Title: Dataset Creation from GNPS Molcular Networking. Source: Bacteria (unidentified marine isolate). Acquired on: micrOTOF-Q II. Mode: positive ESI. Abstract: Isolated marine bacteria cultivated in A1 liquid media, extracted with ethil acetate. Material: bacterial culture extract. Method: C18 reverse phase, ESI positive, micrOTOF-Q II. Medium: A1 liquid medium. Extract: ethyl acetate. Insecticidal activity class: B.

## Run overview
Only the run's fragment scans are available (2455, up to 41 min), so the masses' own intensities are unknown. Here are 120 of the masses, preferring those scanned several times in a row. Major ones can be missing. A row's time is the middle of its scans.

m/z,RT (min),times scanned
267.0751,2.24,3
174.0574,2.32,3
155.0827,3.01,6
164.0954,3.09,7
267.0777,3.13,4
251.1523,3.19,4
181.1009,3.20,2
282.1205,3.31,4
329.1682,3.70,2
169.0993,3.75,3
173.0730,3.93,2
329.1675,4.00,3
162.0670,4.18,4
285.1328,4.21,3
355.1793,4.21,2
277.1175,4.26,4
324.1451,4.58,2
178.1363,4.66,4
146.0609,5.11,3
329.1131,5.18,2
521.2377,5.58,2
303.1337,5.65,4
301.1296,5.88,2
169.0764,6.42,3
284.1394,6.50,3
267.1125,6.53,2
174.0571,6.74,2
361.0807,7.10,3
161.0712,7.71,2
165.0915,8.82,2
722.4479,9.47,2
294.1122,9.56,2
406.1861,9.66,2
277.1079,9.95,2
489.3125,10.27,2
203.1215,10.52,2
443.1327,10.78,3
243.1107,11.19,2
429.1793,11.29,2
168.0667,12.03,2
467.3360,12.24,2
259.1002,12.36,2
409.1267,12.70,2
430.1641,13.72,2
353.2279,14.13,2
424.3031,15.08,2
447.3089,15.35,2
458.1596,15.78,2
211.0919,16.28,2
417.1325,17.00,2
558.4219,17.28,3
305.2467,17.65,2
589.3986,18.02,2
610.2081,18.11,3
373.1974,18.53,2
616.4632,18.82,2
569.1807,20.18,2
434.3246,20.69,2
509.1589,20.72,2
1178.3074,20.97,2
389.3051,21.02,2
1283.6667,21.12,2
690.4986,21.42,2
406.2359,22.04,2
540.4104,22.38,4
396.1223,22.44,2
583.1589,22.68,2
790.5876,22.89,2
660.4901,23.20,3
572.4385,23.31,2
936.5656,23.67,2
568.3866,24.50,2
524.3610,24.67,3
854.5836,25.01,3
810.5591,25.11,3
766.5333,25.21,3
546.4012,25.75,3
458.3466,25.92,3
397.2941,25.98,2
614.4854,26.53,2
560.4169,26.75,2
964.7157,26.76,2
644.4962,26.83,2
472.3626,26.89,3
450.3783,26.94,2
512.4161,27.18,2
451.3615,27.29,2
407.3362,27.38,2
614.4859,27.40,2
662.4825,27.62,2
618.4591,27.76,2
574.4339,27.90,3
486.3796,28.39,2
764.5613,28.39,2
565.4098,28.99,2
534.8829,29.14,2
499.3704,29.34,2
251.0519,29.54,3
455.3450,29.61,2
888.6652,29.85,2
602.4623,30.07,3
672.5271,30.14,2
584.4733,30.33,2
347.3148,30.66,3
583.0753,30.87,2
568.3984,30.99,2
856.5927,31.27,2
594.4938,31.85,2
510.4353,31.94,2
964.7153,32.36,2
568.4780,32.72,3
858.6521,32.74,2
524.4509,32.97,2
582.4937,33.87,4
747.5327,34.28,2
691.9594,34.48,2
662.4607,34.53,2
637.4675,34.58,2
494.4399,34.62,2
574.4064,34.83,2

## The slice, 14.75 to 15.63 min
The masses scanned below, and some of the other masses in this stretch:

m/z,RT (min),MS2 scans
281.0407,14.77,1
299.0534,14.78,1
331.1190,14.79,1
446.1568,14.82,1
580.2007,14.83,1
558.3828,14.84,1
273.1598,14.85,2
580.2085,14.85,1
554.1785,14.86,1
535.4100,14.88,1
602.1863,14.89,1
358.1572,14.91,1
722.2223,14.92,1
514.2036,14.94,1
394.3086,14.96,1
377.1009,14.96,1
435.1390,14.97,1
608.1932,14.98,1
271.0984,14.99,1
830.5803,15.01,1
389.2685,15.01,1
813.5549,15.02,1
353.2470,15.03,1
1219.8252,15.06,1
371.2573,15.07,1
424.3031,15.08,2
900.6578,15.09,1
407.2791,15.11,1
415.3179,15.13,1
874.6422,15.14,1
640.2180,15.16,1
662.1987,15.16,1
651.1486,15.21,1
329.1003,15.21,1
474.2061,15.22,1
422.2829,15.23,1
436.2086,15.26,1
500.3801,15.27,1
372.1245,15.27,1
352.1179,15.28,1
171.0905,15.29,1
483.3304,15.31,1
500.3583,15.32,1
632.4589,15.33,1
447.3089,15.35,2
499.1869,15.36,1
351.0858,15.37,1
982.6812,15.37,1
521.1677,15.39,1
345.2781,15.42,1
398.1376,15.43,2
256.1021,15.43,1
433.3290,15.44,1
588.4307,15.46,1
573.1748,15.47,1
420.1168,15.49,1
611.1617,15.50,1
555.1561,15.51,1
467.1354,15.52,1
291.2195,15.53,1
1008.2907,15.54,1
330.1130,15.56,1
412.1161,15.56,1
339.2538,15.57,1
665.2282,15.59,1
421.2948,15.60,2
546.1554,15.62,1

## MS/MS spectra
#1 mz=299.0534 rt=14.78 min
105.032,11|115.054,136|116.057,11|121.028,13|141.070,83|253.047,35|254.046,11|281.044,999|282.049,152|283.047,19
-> The ion is C16H11O6+.

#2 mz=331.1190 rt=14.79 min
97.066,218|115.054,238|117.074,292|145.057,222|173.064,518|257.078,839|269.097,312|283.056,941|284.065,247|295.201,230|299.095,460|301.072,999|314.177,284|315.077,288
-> Tentative composition C18H19O6+.

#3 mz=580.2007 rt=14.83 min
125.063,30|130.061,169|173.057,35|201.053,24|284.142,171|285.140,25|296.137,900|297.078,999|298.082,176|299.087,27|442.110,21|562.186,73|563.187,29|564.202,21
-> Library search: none. Tentative formulas, best first: C22H34N3O15+ 0.26.

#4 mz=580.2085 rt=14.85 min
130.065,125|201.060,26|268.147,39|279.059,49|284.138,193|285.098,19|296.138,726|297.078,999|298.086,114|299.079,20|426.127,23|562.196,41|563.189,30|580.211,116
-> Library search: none. Tentative formulas, best first: C33H30N3O7+ 0.20; C26H35N3O10P+ 0.09. Low-mass fragments fit 130.065 C9H8N+.

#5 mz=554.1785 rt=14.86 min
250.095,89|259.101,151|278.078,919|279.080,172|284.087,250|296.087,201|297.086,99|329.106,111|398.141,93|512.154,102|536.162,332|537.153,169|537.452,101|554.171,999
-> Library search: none. Tentative formulas, best first: C27H28N3O10+ 0.23; C24H32N3O10S+ 0.10. Losses from the precursor: NH3 to 537.153, H2O to 536.162.

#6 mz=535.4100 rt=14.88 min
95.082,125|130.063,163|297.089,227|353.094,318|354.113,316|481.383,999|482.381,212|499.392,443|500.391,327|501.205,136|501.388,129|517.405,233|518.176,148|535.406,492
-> Ion C31H55N2O5+, likely [M+H]+ of C31H54N2O5; structure open. This scan alone may not settle the call.
Chance of each structure for C31H54N2O5 [M+H]+:
N-acetyl-cadaverine-CA, CC(=O)NCCCCCNC(=O)CCC(C)C1CCC2C3C(O)CC4CC(O)CCC4(C)C3CC(O)C12C (in silico) (0.08)
CC(=O)NCCCCCNC(=O)CCC(C)C1CCC2C3C(O)C(O)C4CC(O)CCC4(C)C3CCC12C (in silico) (0.03)
not listed (0.89)

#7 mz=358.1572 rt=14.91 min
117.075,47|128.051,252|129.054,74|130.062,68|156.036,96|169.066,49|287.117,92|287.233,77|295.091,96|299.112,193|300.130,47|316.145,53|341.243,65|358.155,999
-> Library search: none. No formula scored well. Losses from the precursor: C2H2O to 316.145.

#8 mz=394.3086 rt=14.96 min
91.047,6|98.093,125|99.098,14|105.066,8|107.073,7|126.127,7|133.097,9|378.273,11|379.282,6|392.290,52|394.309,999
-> Tentative composition C27H40NO+. This scan alone may not settle the call.

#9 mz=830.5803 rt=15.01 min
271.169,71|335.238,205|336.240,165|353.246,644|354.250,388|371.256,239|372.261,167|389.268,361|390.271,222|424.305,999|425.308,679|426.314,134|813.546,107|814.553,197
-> Tentative composition C48H80NO10+. This ion alone may not settle the call.

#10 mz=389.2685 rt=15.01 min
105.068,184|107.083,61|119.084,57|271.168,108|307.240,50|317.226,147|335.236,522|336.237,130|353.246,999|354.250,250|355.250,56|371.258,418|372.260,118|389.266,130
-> Ion C24H37O4+, likely [M+H]+ of C24H36O4; structure open.

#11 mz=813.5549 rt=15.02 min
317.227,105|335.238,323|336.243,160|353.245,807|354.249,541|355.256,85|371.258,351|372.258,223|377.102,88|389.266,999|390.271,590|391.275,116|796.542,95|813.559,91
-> The ion is C48H77O10+.

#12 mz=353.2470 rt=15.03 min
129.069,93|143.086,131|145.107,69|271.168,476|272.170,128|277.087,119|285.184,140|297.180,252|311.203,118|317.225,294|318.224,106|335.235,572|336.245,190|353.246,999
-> Comes out with scan 10, and the two masses fit one molecule, C24H36O4, as [M+H]+ there and [M+H-2H2O]+ here. The ion is then C24H33O2+.

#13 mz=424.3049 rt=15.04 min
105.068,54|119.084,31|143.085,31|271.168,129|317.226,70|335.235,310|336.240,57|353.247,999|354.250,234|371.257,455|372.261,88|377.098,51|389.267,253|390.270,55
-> [M+NH4]+ of C24H38O5; probably 7-Ketodeoxycholic acid, CC(CCC(=O)O)C1CCC2C3C(=O)CC4CC(O)CCC4(C)C3CC(O)C12C or a near isomer. Likely class: Steroids and steroid derivatives.
Chance of each structure for C24H38O5 [M+NH4]+:
7-Ketodeoxycholic acid, CC(CCC(=O)O)C1CCC2C3C(=O)CC4CC(O)CCC4(C)C3CC(O)C12C (0.47)
not listed (0.53)

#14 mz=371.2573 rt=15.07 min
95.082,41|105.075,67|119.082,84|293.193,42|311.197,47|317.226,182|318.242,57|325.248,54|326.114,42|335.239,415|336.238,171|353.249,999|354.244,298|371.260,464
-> Appears at about the same time as scan 13, and the two masses fit one molecule, C24H38O5, as [M+NH4]+ there and [M+H-2H2O]+ here. The ion is then C24H35O3+.

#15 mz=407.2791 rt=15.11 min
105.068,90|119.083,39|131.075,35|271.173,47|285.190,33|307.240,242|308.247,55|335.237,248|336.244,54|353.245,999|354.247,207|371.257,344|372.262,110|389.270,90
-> Appears at about the same time as scan 13, and together they fit one molecule, C24H38O5, as [M+NH4]+ there and [M+H]+ here. From this scan alone: [M+H]+ of C24H38O5; best candidate, uncertain: 3-alpha-7-beta-12-keto, CC(CCC(=O)O)C1CCC2C3C(O)CC4CC(O)CCC4(C)C3CC(=O)C12C. Likely class: Steroids and steroid derivatives.
Chance of each structure for C24H38O5 [M+H]+:
3-alpha-7-beta-12-keto, CC(CCC(=O)O)C1CCC2C3C(O)CC4CC(O)CCC4(C)C3CC(=O)C12C (0.62)
3alpha,12beta-Dihydroxy-11-oxo-5beta-cholan-24-oic Acid, CC(CCC(=O)O)C1CCC2C3CCC4CC(O)CCC4(C)C3C(=O)C(O)C12C (0.04)
3alpha,9alpha-Dihydroxy-11-oxo-5beta-cholan-24-oic Acid, CC(CCC(=O)O)C1CCC2C3CCC4CC(O)CCC4(C)C3(O)C(=O)CC12C (0.03)
CC(CCC(=O)O)C1CCC2C3C(O)C(=O)C4CC(O)CCC4(C)C3CCC12C (0.03)
not listed (0.28)

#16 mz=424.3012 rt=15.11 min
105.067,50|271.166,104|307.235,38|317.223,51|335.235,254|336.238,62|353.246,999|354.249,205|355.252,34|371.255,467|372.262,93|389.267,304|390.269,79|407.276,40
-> [M+NH4]+ of C24H38O5; probably 7-Ketodeoxycholic acid, CC(CCC(=O)O)C1CCC2C3C(=O)CC4CC(O)CCC4(C)C3CC(O)C12C or a near isomer. Likely class: Steroids and steroid derivatives.
Chance of each structure for C24H38O5 [M+NH4]+:
7-Ketodeoxycholic acid, CC(CCC(=O)O)C1CCC2C3C(=O)CC4CC(O)CCC4(C)C3CC(O)C12C (0.47)
not listed (0.53)

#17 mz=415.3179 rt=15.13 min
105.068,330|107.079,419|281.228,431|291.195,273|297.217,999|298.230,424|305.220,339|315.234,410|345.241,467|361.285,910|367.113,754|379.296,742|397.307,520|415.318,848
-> Tentative composition C27H43O3+.

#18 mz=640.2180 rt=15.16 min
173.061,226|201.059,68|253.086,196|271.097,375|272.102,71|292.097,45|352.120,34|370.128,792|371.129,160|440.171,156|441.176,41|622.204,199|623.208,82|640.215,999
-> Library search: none. Tentative formulas, best first: C31H39NNaO10S+ 0.16. Losses from the precursor: H2O to 622.204.

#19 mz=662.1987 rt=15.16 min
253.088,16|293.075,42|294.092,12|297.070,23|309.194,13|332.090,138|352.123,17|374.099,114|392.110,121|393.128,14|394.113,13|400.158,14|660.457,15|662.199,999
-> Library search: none. No formula scored well.

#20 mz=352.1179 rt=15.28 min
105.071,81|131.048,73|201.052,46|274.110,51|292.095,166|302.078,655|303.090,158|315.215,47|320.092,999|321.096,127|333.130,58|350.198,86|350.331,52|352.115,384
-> Ion C20H18NO5+, likely [M+H]+ of C20H17NO5; structure open.

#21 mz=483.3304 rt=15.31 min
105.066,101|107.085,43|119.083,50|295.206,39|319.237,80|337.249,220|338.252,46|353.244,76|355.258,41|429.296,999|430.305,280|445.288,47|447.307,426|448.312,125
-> Ion C27H47O7+, likely [M+H]+ of C27H46O7; structure open.
Chance of each structure for C27H46O7 [M+H]+:
CC(CCC(=O)OCC(O)CO)C1CCC2C3C(O)CC4CC(O)CCC4(C)C3CC(O)C12C (in silico) (0.09)
CC(CCC(=O)OC(CO)CO)C1CCC2C3C(O)CC4CC(O)CCC4(C)C3CC(O)C12C (in silico) (0.03)
not listed (0.88)

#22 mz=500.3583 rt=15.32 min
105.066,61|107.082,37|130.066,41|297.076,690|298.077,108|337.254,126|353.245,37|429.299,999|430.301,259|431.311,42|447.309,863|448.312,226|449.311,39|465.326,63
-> Comes out with scan 21, and the two masses fit one molecule, C27H46O7, as [M+H]+ there and [M+NH4]+ here. The ion is then C27H50NO7+.
Chance of each structure for C27H46O7 [M+NH4]+:
CC(CCC(=O)OCC(O)CO)C1CCC2C3C(O)CC4CC(O)CCC4(C)C3CC(O)C12C (in silico) (0.13)
CC(CCC(=O)OC(CO)CO)C1CCC2C3C(O)CC4CC(O)CCC4(C)C3CC(O)C12C (in silico) (0.07)
not listed (0.80)

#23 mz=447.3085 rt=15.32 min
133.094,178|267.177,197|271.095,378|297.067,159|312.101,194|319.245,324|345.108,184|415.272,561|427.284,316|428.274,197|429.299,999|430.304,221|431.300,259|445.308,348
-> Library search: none. No formula scored well. Losses from the precursor: H2O to 429.299.

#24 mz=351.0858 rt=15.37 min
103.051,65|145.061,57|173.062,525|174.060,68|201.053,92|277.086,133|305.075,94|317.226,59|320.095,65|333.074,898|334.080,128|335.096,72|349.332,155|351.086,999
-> Tentative composition C20H15O6+.

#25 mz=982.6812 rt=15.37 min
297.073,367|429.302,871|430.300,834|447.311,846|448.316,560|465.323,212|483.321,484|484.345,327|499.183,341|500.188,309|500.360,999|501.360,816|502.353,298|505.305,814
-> Appears at about the same time as scan 21, and together they fit one molecule, C27H46O7, as [M+H]+ there and [2M+NH4]+ here. So this ion is probably C54H96NO14+.

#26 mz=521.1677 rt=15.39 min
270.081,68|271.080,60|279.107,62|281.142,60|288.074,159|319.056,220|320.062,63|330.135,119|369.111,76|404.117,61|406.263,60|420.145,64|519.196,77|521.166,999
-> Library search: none. Tentative formulas, best first: C24H30N2O9P+ 0.25.

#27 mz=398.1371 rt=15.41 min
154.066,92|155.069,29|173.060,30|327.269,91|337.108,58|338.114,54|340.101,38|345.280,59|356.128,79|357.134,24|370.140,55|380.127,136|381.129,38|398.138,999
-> Tentative composition C20H20F4NO3+.

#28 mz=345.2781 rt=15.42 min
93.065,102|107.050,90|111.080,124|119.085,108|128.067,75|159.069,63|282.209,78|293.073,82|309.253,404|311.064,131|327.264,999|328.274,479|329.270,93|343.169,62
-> Tentative composition C23H37O2+.
Chance of each structure for C23H36O2 [M+H]+:
Dimepregnen, CC(=O)C1C(C)CC2C3CC(C)C4=CC(O)CCC4(C)C3CCC21C (0.16)
CC12CCC(O)CC1CCC1C2CCC23CCCC4(CO4)C2CCC13 (0.04)
not listed (0.80)

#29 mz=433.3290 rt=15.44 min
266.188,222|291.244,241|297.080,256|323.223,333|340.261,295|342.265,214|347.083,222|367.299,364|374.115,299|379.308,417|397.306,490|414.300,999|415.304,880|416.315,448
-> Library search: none. No formula scored well. Losses from the precursor: 2 H2O to 397.306, C3H9NO2 to 342.265.

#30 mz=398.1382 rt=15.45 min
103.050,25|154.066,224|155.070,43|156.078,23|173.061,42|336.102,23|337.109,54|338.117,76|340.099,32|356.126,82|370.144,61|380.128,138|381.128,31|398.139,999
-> Tentative composition C20H20F4NO3+.

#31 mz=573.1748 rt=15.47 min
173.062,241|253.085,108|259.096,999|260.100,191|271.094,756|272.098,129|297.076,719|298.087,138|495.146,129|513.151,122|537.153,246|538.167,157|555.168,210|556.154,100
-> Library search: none. No formula scored well. Losses from the precursor: 2 H2O to 537.153, C2H4O2 to 513.151.

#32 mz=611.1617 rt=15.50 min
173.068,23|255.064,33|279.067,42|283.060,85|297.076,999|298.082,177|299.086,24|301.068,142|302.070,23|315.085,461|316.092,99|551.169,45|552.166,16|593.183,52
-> Tentative composition C27H31O16+.

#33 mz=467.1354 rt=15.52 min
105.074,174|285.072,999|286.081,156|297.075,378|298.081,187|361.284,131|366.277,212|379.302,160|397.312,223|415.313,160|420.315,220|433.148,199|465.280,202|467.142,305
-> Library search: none. Tentative formulas, best first: C23H23N4O5S+ 0.09. Losses from the precursor: H2S to 433.148.

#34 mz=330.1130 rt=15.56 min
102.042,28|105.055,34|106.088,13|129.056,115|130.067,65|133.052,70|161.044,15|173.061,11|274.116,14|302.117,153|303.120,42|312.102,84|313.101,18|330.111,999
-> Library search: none. Tentative formulas, best first: C13H20N3O5S+ 0.09. Losses from the precursor: H2O to 312.102, CO to 302.117.

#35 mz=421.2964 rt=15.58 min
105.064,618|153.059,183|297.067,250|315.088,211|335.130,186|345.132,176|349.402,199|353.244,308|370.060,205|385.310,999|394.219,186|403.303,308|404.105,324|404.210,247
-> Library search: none. No formula scored well. Low-mass fragments fit 105.064 C3H9N2O2+.

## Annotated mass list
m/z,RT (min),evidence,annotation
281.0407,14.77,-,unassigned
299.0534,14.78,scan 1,C16H11O6+
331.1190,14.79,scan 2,tentatively C18H19O6+
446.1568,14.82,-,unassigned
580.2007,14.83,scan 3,unassigned
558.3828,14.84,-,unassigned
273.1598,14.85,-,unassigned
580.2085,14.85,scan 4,unassigned
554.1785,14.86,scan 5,unassigned
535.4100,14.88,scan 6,probably C31H54N2O5 [M+H]+
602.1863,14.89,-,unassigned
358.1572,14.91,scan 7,unassigned
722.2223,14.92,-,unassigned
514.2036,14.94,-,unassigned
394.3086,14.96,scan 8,tentatively C27H40NO+
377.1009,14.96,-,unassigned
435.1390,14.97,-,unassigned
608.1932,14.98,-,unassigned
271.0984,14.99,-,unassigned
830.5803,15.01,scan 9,tentatively C48H80NO10+
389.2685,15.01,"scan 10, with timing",probably [M+H-H2O]+ of the molecule that gives 424.3031 (likely 7-Ketodeoxycholic acid or an isomer)
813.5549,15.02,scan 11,C48H77O10+
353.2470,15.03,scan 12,C24H33O2+
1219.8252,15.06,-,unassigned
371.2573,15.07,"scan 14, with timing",probably [M+H-2H2O]+ of the molecule that gives 424.3031 (likely 7-Ketodeoxycholic acid or an isomer)
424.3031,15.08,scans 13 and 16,"likely 7-Ketodeoxycholic acid or an isomer, C24H38O5 [M+NH4]+"
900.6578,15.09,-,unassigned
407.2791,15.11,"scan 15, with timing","tentatively 3-alpha-7-beta-12-keto, C24H38O5 [M+H]+, though it may just be [M+H]+ of the molecule that gives 424.3031 (likely 7-Ketodeoxycholic acid or an isomer)"
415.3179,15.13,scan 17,tentatively C27H43O3+
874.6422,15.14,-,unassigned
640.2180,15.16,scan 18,unassigned
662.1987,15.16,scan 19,unassigned
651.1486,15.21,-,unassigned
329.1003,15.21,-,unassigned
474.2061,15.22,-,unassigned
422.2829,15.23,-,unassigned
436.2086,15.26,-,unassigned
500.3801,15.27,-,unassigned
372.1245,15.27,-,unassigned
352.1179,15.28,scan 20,probably C20H17NO5 [M+H]+
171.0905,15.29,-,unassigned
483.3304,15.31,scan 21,probably C27H46O7 [M+H]+
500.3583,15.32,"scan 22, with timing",probably [M+NH4]+ of the molecule that gives 483.3304 (C27H46O7)
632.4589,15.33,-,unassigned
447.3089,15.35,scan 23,unassigned
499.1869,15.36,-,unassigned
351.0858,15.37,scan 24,tentatively C20H15O6+
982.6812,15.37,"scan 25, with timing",probably [2M+NH4]+ of the molecule that gives 483.3304 (C27H46O7)
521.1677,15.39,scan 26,unassigned
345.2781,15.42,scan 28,tentatively C23H37O2+
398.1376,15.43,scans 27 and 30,tentatively C20H20F4NO3+
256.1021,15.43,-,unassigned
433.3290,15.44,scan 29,unassigned
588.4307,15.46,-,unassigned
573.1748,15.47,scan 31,unassigned
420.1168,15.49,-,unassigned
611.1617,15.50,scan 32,tentatively C27H31O16+
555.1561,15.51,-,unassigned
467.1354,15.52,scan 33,unassigned
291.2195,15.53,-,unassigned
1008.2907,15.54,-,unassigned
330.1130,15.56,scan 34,unassigned
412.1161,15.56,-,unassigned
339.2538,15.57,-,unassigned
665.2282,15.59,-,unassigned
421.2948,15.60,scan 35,unassigned
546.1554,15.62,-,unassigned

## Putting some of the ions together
- At 15.08 min, 3 masses probably come from one molecule, likely 7-Ketodeoxycholic acid or an isomer (C24H38O5): 424.3031 [M+NH4]+, 389.2685 [M+H-H2O]+ and 371.2573 [M+H-2H2O]+.
- At 15.31 min, 3 masses probably come from one molecule, C27H46O7: 483.3304 [M+H]+, 500.3583 [M+NH4]+ and 982.6812 [2M+NH4]+.